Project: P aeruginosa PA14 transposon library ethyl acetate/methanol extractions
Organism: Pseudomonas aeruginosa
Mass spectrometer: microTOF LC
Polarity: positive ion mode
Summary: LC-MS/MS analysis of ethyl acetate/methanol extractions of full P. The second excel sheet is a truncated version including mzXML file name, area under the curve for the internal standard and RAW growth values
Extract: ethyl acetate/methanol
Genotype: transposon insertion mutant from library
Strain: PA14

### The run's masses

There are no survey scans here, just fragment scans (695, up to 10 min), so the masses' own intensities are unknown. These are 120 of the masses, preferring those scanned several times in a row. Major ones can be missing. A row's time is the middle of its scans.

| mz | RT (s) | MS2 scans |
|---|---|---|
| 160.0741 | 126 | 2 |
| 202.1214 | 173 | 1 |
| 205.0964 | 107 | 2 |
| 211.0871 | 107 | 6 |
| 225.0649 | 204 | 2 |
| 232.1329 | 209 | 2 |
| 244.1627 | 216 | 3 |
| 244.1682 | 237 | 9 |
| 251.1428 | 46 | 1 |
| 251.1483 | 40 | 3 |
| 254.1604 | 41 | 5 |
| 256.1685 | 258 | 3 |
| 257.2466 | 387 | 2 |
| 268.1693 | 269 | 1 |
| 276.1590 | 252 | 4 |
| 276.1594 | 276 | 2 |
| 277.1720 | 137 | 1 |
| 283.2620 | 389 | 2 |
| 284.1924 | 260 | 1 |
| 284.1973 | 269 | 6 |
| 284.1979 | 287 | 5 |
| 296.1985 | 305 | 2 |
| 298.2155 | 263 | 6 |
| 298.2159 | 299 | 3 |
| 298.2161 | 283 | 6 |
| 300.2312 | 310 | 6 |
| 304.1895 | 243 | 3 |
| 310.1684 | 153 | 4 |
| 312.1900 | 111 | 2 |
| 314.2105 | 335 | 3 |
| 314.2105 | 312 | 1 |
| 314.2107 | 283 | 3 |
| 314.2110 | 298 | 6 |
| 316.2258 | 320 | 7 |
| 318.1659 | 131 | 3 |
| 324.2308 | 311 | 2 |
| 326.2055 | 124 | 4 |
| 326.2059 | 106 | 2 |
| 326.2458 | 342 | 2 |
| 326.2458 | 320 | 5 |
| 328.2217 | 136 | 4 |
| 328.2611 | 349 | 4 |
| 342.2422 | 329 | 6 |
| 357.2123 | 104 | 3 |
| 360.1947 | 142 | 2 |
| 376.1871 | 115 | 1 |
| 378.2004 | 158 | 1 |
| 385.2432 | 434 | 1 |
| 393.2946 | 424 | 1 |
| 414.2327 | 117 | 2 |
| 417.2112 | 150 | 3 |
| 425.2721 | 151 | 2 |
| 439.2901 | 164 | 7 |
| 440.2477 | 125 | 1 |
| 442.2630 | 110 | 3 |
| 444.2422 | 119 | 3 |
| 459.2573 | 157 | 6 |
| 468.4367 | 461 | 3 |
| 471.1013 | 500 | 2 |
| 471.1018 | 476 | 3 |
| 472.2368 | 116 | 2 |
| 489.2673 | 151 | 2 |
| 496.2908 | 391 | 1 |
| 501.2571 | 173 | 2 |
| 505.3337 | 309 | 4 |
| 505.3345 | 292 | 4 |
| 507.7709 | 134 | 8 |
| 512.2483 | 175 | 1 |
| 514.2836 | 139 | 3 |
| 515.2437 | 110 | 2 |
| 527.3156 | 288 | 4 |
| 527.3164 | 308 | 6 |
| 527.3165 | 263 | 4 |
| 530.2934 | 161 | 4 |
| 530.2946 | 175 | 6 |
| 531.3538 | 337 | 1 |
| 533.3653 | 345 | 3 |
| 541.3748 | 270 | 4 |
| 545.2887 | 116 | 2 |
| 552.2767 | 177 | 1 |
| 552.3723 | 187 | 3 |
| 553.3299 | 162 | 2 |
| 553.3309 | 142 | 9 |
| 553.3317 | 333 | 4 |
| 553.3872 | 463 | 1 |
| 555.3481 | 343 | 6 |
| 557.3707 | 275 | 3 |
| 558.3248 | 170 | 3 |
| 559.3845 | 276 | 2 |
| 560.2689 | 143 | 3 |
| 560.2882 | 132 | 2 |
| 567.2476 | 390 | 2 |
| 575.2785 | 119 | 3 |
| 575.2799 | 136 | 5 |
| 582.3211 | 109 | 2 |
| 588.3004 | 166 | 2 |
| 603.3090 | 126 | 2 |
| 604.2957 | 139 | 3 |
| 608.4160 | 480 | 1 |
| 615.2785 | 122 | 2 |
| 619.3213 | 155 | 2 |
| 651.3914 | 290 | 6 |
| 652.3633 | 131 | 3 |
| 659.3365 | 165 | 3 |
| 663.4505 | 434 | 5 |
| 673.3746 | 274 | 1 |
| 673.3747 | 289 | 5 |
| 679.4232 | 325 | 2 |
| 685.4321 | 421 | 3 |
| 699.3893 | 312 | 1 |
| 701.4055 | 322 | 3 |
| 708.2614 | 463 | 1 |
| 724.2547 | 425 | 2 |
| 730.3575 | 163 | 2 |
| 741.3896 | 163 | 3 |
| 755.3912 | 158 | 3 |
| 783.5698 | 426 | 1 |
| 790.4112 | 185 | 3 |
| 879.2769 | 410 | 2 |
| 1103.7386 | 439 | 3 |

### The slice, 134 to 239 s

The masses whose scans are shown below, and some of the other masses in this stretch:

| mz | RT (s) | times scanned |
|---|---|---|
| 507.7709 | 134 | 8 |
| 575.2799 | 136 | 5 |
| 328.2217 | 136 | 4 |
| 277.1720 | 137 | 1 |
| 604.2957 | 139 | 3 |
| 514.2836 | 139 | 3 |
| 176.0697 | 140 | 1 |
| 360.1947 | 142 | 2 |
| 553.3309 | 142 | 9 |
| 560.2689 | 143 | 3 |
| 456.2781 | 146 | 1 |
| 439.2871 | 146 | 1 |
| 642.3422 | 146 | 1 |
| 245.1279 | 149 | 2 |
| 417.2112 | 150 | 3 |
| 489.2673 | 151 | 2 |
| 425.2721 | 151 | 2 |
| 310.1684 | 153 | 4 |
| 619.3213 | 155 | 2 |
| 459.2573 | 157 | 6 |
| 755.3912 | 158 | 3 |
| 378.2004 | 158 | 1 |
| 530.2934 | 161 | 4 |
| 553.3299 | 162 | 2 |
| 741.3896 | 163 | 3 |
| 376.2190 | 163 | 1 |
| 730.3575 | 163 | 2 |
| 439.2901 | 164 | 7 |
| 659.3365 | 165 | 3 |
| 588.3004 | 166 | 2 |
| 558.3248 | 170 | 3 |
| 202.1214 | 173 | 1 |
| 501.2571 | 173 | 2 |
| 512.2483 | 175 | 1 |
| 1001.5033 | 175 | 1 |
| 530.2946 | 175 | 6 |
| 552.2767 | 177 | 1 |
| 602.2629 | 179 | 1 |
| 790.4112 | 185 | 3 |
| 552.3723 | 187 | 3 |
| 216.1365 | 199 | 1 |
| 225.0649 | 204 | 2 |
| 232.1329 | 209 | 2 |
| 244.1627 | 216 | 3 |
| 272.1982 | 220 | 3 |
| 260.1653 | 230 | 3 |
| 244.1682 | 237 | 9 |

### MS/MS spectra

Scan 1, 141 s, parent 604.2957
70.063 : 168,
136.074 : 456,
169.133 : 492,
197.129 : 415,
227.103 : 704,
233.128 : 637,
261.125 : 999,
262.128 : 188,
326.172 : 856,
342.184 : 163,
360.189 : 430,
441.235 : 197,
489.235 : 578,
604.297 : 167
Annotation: [M+H]+ of C29H41N5O9; probably beta-casochemotide-1, CC(C)C(NC(=O)C1CCCN1C(=O)C(N)Cc1ccc(O)cc1)C(=O)NC(CCC(=O)O)C(=O)N1CCCC1C(=O)O or a near isomer. Estimated probability 0.74. Likely class: Polypeptides.
Fragment ions:
169.133 = C9H17N2O+
197.129 = C10H17N2O2+
227.103 = C10H15N2O4+
233.128 = C13H17N2O2+
489.235 = C24H33N4O7+
604.297 = precursor

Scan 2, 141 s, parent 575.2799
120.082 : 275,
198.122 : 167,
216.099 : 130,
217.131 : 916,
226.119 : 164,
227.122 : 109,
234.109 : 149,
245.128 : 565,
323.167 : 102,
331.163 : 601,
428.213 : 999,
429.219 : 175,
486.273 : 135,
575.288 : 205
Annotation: [M+H]+ of C27H38N6O8; probably NC(=O)CCC(NC(=O)C1CCCN1C(=O)C1CCCN1C(=O)C(N)Cc1ccccc1)C(=O)NC(CO)C(=O)O or a near isomer. Estimated probability 0.74. Likely class: Polypeptides.
Fragment ions:
120.082 = C8H10N+
216.099 = C8H14N3O4+
217.131 = C8H17N4O3+
226.119 = C10H16N3O3+
227.122 = C7H19N2O6+
234.109 = C8H16N3O5+
245.128 = C14H17N2O2+
486.273 = C25H36N5O5+
575.288 = precursor

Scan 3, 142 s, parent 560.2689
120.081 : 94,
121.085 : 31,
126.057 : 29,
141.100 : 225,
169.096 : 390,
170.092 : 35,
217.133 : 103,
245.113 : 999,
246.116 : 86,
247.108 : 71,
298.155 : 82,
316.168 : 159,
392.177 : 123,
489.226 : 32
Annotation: [M+H]+ of C27H37N5O8; probably CC(N)C(=O)N1CCCC1C(=O)NC(Cc1ccccc1)C(=O)N1CCCC1C(=O)NC(CCC(=O)O)C(=O)O or a near isomer. Estimated probability 0.75. Likely class: Polypeptides.
Fragment ions:
120.081 = C8H10N+
217.133 = C13H17N2O+
245.113 = C10H17N2O5+
247.108 = C13H15N2O3+
392.177 = C14H26N5O8+

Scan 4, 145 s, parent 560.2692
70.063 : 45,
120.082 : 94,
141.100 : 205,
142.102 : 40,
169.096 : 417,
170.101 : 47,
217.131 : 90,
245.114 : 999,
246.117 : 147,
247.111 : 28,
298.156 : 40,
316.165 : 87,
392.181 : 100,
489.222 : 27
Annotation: [M+H]+ of C27H37N5O8; probably CC(N)C(=O)N1CCCC1C(=O)NC(Cc1ccccc1)C(=O)N1CCCC1C(=O)NC(CCC(=O)O)C(=O)O or a near isomer. Estimated probability 0.77. Likely class: Polypeptides.
Fragment ions:
120.082 = C8H10N+
245.114 = C10H17N2O5+

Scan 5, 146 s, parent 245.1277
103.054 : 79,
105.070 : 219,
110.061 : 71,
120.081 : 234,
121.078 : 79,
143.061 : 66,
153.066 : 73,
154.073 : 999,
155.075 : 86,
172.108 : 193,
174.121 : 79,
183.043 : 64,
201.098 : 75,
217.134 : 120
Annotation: [M+H]+ of C14H16N2O2; probably cyclo(L-Phe-D-Pro), O=C1NC(Cc2ccccc2)C(=O)N2CCCC12 or a near isomer. Estimated probability 0.87. Likely class: Carboxylic acids and derivatives.
Fragment ions:
103.054 = C8H7+
105.070 = C8H9+
110.061 = C6H8NO+
120.081 = C8H10N+
121.078 = C7H9N2+
143.061 = C9H7N2+
153.066 = C7H9N2O2+
217.134 = C13H17N2O+

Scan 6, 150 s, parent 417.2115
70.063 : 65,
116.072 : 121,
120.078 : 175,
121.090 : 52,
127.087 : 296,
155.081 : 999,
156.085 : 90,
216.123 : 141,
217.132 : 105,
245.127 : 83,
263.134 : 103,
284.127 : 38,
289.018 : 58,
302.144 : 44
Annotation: C21H29N4O5+; most likely C21H28N4O5 as [M+H]+. No structure assigned. This scan alone may not settle the call. Estimated probability 0.71.
Candidates for C21H28N4O5 [M+H]+, with the chance of each:
NC(Cc1ccccc1)C(=O)N1CCCC1C(=O)NCC(=O)N1CCCC1C(=O)O 0.08
O=C(CNC(=O)C1CCCN1)NC(Cc1ccccc1)C(=O)N1CCCC1C(=O)O (in silico) 0.04
NCC(=O)N1CCCC1C(=O)NC(Cc1ccccc1)C(=O)N1CCCC1C(=O)O (in silico) 0.03
none of these 0.85
Fragment ions:
116.072 = C5H10NO2+
127.087 = C6H11N2O+
155.081 = C7H11N2O2+
216.123 = C10H18NO4+
263.134 = C9H19N4O5+

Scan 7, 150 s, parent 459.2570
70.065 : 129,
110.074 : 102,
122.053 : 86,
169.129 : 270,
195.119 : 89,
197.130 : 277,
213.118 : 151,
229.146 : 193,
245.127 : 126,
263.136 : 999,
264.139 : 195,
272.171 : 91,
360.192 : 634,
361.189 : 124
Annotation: Ion formula probably C24H35N4O5+. This scan alone may not settle the call. Estimated probability 0.74.
Candidates for C24H34N4O5 [M+H]+, with the chance of each:
CC(C)C(N)C(=O)N1CCCC1C(=O)N1CCCC1C(=O)NC(Cc1ccccc1)C(=O)O (in silico) 0.07
CC(C)C(NC(=O)C1CCCN1)C(=O)N1CCCC1C(=O)NC(Cc1ccccc1)C(=O)O (in silico) 0.03
none of these 0.90
Fragment ions:
70.065 = C4H8N+
197.130 = C10H17N2O2+
213.118 = C5H17N4O5+
360.192 = C19H26N3O4+

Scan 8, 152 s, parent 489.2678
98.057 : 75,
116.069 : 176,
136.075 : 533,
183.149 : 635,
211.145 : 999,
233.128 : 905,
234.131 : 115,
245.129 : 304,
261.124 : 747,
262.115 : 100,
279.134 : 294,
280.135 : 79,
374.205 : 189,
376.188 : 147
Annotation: Tentatively CC(C)CC(N)C(=O)N1CCCC1C(=O)NC(Cc1ccc(O)cc1)C(=O)N1CCCC1C(=O)O or a related isomer (C25H36N4O6, [M+H]+). Estimated probability 0.52. Likely class: Polypeptides.
Candidates for C25H36N4O6 [M+H]+, with the chance of each:
CC(C)CC(N)C(=O)N1CCCC1C(=O)NC(Cc1ccc(O)cc1)C(=O)N1CCCC1C(=O)O 0.34
CCC(C)C(N)C(=O)N1CCCC1C(=O)NC(Cc1ccc(O)cc1)C(=O)N1CCCC1C(=O)O (in silico) 0.06
none of these 0.60
Fragment ions:
116.069 = C5H10NO2+
136.075 = C8H10NO+
183.149 = C10H19N2O+
211.145 = C11H19N2O2+
233.128 = C13H17N2O2+
245.129 = C14H17N2O2+
261.124 = C14H17N2O3+
279.134 = C14H19N2O4+
374.205 = C20H28N3O4+

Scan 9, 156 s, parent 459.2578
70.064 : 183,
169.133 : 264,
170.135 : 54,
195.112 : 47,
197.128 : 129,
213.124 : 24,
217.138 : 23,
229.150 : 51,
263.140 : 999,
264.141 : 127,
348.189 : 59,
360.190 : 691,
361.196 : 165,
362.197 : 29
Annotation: Ion formula probably C24H35N4O5+. This scan alone may not settle the call. Estimated probability 0.79.
Candidates for C24H34N4O5 [M+H]+, with the chance of each:
CC(C)C(N)C(=O)N1CCCC1C(=O)N1CCCC1C(=O)NC(Cc1ccccc1)C(=O)O (in silico) 0.08
CC(C)C(NC(=O)C1CCCN1)C(=O)N1CCCC1C(=O)NC(Cc1ccccc1)C(=O)O (in silico) 0.04
CC(C)C(N)C(=O)N1CCCC1C(=O)NC(Cc1ccccc1)C(=O)N1CCCC1C(=O)O (in silico) 0.03
none of these 0.85
Fragment ions:
70.064 = C4H8N+
169.133 = C9H17N2O+
195.112 = C10H15N2O2+
197.128 = C10H17N2O2+
263.140 = C14H19N2O3+
348.189 = C18H26N3O4+
360.190 = C19H26N3O4+

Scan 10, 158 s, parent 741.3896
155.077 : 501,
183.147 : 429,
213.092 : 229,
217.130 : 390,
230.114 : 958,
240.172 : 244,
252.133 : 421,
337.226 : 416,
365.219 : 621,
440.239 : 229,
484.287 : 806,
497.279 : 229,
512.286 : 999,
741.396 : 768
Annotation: Tentatively CCC(C)C(NC(=O)C1CCCN1C(=O)CNC(=O)C1CCCN1C(=O)C(N)Cc1ccccc1)C(=O)N1CCCC1C(=O)NC(CC(N)=O)C(=O)O or a related isomer (C36H52N8O9, [M+H]+). Estimated probability 0.66. Likely class: Polypeptides.
Fragment ions:
213.092 = C14H13O2+
217.130 = C8H17N4O3+
252.133 = C12H18N3O3+
741.396 = precursor

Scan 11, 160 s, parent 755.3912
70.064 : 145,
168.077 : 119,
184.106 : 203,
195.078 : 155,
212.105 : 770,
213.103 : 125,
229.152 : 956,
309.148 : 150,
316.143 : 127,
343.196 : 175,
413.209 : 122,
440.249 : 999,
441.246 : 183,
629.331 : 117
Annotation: C33H55N8O12+; most likely C33H54N8O12 as [M+H]+. No structure assigned. This scan alone may not settle the call. Estimated probability 0.81.
Fragment ions:
70.064 = C4H8N+
168.077 = C7H10N3O2+
195.078 = C9H11N2O3+
213.103 = C13H13N2O+

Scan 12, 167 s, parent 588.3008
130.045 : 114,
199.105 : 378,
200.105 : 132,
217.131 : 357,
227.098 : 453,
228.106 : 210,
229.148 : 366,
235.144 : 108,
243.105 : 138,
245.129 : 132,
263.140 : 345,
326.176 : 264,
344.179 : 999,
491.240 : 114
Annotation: Ion formula probably C29H42N5O8+. Estimated probability 0.58.
Candidates for C29H41N5O8 [M+H]+, with the chance of each:
CC(C)C(NC(=O)C(CCC(=O)O)NC(=O)C1CCCN1C(=O)C1CCCN1C(=O)C(N)Cc1ccccc1)C(=O)O (in silico) 0.11
none of these 0.89
Fragment ions:
199.105 = C4H15N4O5+
217.131 = C8H17N4O3+
227.098 = C5H15N4O6+
228.106 = C7H18NO7+
235.144 = C13H19N2O2+
245.129 = C14H17N2O2+
326.176 = C20H24NO3+
491.240 = C25H35N2O8+

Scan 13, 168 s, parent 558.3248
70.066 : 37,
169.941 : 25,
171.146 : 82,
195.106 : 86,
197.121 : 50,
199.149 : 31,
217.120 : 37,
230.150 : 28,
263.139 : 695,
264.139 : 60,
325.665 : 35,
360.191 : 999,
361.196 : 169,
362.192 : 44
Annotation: [M+H]+ of C29H43N5O6; probably CC(C)C(N)C(=O)NC(C(=O)N1CCCC1C(=O)N1CCCC1C(=O)NC(Cc1ccccc1)C(=O)O)C(C)C or a near isomer. Estimated probability 0.76. Likely class: Polypeptides.
Fragment ions:
263.139 = C14H19N2O3+
264.139 = C18H18NO+
362.192 = C20H28NO5+

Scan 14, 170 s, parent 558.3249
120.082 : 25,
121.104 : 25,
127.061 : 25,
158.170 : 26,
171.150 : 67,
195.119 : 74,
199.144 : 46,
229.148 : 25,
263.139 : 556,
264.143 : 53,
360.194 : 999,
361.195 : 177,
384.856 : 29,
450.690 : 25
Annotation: [M+H]+ of C29H43N5O6; probably CC(C)C(N)C(=O)NC(C(=O)N1CCCC1C(=O)N1CCCC1C(=O)NC(Cc1ccccc1)C(=O)O)C(C)C or a near isomer. Estimated probability 0.76. Likely class: Polypeptides.
Fragment ions:
171.150 = C9H19N2O+
195.119 = C15H15+
199.144 = C10H19N2O2+
263.139 = C14H19N2O3+
360.194 = C19H26N3O4+

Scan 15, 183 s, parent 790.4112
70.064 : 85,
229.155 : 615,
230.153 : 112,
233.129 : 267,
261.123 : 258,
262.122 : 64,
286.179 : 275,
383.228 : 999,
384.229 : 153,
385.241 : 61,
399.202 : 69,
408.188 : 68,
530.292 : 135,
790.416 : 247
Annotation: Tentatively CCC(C)C(NC(=O)C1CCCN1C(=O)CNC(=O)C1CCCN1C(=O)C(Cc1ccccc1)NC(=O)C1CCCN1C(=O)C(N)Cc1ccc(O)cc1)C(=O)O or a related isomer (C41H55N7O9, [M+H]+). Estimated probability 0.66.
Fragment ions:
70.064 = C4H8N+
229.155 = C11H21N2O3+
230.153 = C15H20NO+
233.129 = C13H17N2O2+
261.123 = C14H17N2O3+
262.122 = C18H16NO+
790.416 = precursor

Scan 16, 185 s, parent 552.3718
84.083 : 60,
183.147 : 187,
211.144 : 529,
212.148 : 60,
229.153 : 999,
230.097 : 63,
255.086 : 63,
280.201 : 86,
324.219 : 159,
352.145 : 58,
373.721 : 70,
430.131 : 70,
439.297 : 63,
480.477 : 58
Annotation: C28H50N5O6+; most likely C28H49N5O6 as [M+H]+. No structure assigned. This scan alone may not settle the call. Estimated probability 0.79.
Candidates for C28H49N5O6 [M+H]+, with the chance of each:
CCC(C)C(N)C(=O)N1CCCC1C(=O)NC(C(=O)N1CCCC1C(=O)NC(C(=O)O)C(C)CC)C(C)CC (in silico) 0.11
CC(C)CC(N)C(=O)N1CCCC1C(=O)NC(CC(C)C)C(=O)N1CCCC1C(=O)NC(CC(C)C)C(=O)O 0.04
none of these 0.85
Fragment ions:
211.144 = C11H19N2O2+
229.153 = C11H21N2O3+
230.097 = C17H12N+
324.219 = C18H30NO4+
439.297 = C27H39N2O3+

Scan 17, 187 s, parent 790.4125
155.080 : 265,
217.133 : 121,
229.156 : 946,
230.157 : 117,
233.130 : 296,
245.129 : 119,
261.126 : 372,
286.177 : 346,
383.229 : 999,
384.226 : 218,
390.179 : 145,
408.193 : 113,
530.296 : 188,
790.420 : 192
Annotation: [M+H]+ of C41H55N7O9; probably CCC(C)C(NC(=O)C1CCCN1C(=O)CNC(=O)C1CCCN1C(=O)C(Cc1ccccc1)NC(=O)C1CCCN1C(=O)C(N)Cc1ccc(O)cc1)C(=O)O or a near isomer. Estimated probability 0.71.
Fragment ions:
217.133 = C13H17N2O+
229.156 = C11H21N2O3+
233.130 = C13H17N2O2+
245.129 = C14H17N2O2+
790.420 = precursor

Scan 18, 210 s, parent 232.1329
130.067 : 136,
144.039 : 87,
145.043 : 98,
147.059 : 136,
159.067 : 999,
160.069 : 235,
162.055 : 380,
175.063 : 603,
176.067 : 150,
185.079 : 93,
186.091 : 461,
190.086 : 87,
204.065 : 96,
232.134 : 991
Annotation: C14H18NO2+; most likely C14H17NO2 as [M+H]+. No structure assigned. Estimated probability 0.86. Likely class: Quinolines and derivatives.
Candidates for C14H17NO2 [M+H]+, with the chance of each:
1-hydroxy-2-pentylquinolin-4-one, CCCCCc1cc(=O)c2ccccc2n1O 0.35
none of these 0.65
Fragment ions:
162.055 = C9H8NO2+
186.091 = C12H12NO+
190.086 = C11H12NO2+
232.134 = precursor

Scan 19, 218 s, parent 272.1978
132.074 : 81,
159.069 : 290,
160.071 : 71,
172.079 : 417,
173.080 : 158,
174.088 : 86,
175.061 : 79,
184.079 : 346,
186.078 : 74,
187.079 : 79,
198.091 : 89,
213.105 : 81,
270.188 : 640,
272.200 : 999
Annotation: C18H26NO+; most likely C18H25NO as [M+H]+. No structure assigned.

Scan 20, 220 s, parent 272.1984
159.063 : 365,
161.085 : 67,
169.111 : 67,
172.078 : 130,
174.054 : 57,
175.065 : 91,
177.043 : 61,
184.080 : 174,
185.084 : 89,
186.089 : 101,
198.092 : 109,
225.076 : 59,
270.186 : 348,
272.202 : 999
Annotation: C18H26NO+; most likely C18H25NO as [M+H]+. No structure assigned.

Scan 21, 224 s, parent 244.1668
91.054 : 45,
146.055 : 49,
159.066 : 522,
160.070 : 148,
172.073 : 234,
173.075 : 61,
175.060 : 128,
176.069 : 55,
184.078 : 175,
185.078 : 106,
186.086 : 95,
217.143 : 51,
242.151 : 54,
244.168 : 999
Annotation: The ion is C16H22NO+. Some main peaks are unassigned, so the spectrum may be mixed.

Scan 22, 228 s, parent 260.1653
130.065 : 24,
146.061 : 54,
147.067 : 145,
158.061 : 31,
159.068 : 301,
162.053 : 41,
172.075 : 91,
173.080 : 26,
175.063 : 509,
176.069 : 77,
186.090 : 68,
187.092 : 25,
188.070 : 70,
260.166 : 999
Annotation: Reads as calcium adduct ion (CaC15H26N+). Estimated probability 0.70.

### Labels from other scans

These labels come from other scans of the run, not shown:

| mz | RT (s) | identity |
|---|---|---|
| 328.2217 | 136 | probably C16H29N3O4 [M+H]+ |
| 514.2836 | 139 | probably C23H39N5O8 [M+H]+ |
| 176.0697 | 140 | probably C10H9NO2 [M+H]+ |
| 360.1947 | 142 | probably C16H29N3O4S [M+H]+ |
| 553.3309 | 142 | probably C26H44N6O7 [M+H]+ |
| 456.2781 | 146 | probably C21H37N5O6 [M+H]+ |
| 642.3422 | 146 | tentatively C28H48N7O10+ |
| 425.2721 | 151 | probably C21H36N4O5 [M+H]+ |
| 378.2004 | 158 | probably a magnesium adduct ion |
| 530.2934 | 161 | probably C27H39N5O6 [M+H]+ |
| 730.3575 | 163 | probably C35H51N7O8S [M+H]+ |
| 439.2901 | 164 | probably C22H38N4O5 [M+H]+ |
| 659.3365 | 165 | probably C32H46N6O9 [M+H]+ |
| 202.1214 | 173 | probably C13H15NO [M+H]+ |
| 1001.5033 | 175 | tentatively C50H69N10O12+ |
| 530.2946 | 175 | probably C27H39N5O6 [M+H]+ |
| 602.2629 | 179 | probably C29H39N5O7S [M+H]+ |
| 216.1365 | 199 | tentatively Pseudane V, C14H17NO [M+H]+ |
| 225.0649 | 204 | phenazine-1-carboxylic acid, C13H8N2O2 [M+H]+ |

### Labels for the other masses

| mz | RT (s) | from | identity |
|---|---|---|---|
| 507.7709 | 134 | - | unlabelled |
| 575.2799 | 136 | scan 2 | likely NC(=O)CCC(NC(=O)C1CCCN1C(=O)C1CCCN1C(=O)C(N)Cc1ccccc1)C(=O)NC(CO)C(=O)O or an isomer, C27H38N6O8 [M+H]+ |
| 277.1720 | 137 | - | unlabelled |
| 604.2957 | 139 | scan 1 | likely beta-casochemotide-1 or an isomer, C29H41N5O9 [M+H]+ |
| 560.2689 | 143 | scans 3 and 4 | likely CC(N)C(=O)N1CCCC1C(=O)NC(Cc1ccccc1)C(=O)N1CCCC1C(=O)NC(CCC(=O)O)C(=O)O or an isomer, C27H37N5O8 [M+H]+ |
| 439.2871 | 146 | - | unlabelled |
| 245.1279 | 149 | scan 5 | likely cyclo(L-Phe-D-Pro) or an isomer, C14H16N2O2 [M+H]+ |
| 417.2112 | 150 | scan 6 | probably C21H28N4O5 [M+H]+ |
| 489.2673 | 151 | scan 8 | tentatively CC(C)CC(N)C(=O)N1CCCC1C(=O)NC(Cc1ccc(O)cc1)C(=O)N1CCCC1C(=O)O or an isomer, C25H36N4O6 [M+H]+ |
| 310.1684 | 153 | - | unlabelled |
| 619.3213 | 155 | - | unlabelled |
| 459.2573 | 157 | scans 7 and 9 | tentatively C24H35N4O5+ |
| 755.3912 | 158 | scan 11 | probably C33H54N8O12 [M+H]+ |
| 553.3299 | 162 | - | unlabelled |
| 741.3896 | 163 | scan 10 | tentatively CCC(C)C(NC(=O)C1CCCN1C(=O)CNC(=O)C1CCCN1C(=O)C(N)Cc1ccccc1)C(=O)N1CCCC1C(=O)NC(CC(N)=O)C(=O)O or an isomer, C36H52N8O9 [M+H]+ |
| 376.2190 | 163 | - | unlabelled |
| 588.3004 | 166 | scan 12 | tentatively C29H42N5O8+ |
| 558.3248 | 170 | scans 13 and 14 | likely CC(C)C(N)C(=O)NC(C(=O)N1CCCC1C(=O)N1CCCC1C(=O)NC(Cc1ccccc1)C(=O)O)C(C)C or an isomer, C29H43N5O6 [M+H]+ |
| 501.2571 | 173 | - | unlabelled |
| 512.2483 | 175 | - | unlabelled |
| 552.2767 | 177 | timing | probably [M+Na]+ of the molecule that gives 530.2946 (C27H39N5O6) |
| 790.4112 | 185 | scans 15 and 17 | likely CCC(C)C(NC(=O)C1CCCN1C(=O)CNC(=O)C1CCCN1C(=O)C(Cc1ccccc1)NC(=O)C1CCCN1C(=O)C(N)Cc1ccc(O)cc1)C(=O)O or an isomer, C41H55N7O9 [M+H]+ |
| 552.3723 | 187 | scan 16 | probably C28H49N5O6 [M+H]+ |
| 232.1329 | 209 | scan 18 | probably C14H17NO2 [M+H]+ |
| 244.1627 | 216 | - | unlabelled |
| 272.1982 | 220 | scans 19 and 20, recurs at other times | probably C18H25NO [M+H]+ (perhaps background, or a peak's tail) |
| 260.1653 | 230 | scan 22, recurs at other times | probably a calcium adduct ion (perhaps background, or a peak's tail) |
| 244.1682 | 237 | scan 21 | probably C16H22NO+ (the spectrum may be mixed) |

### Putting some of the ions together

- At 175 s, 2 masses probably come from one molecule, C27H39N5O6: 530.2946 [M+H]+ and 552.2767 [M+Na]+.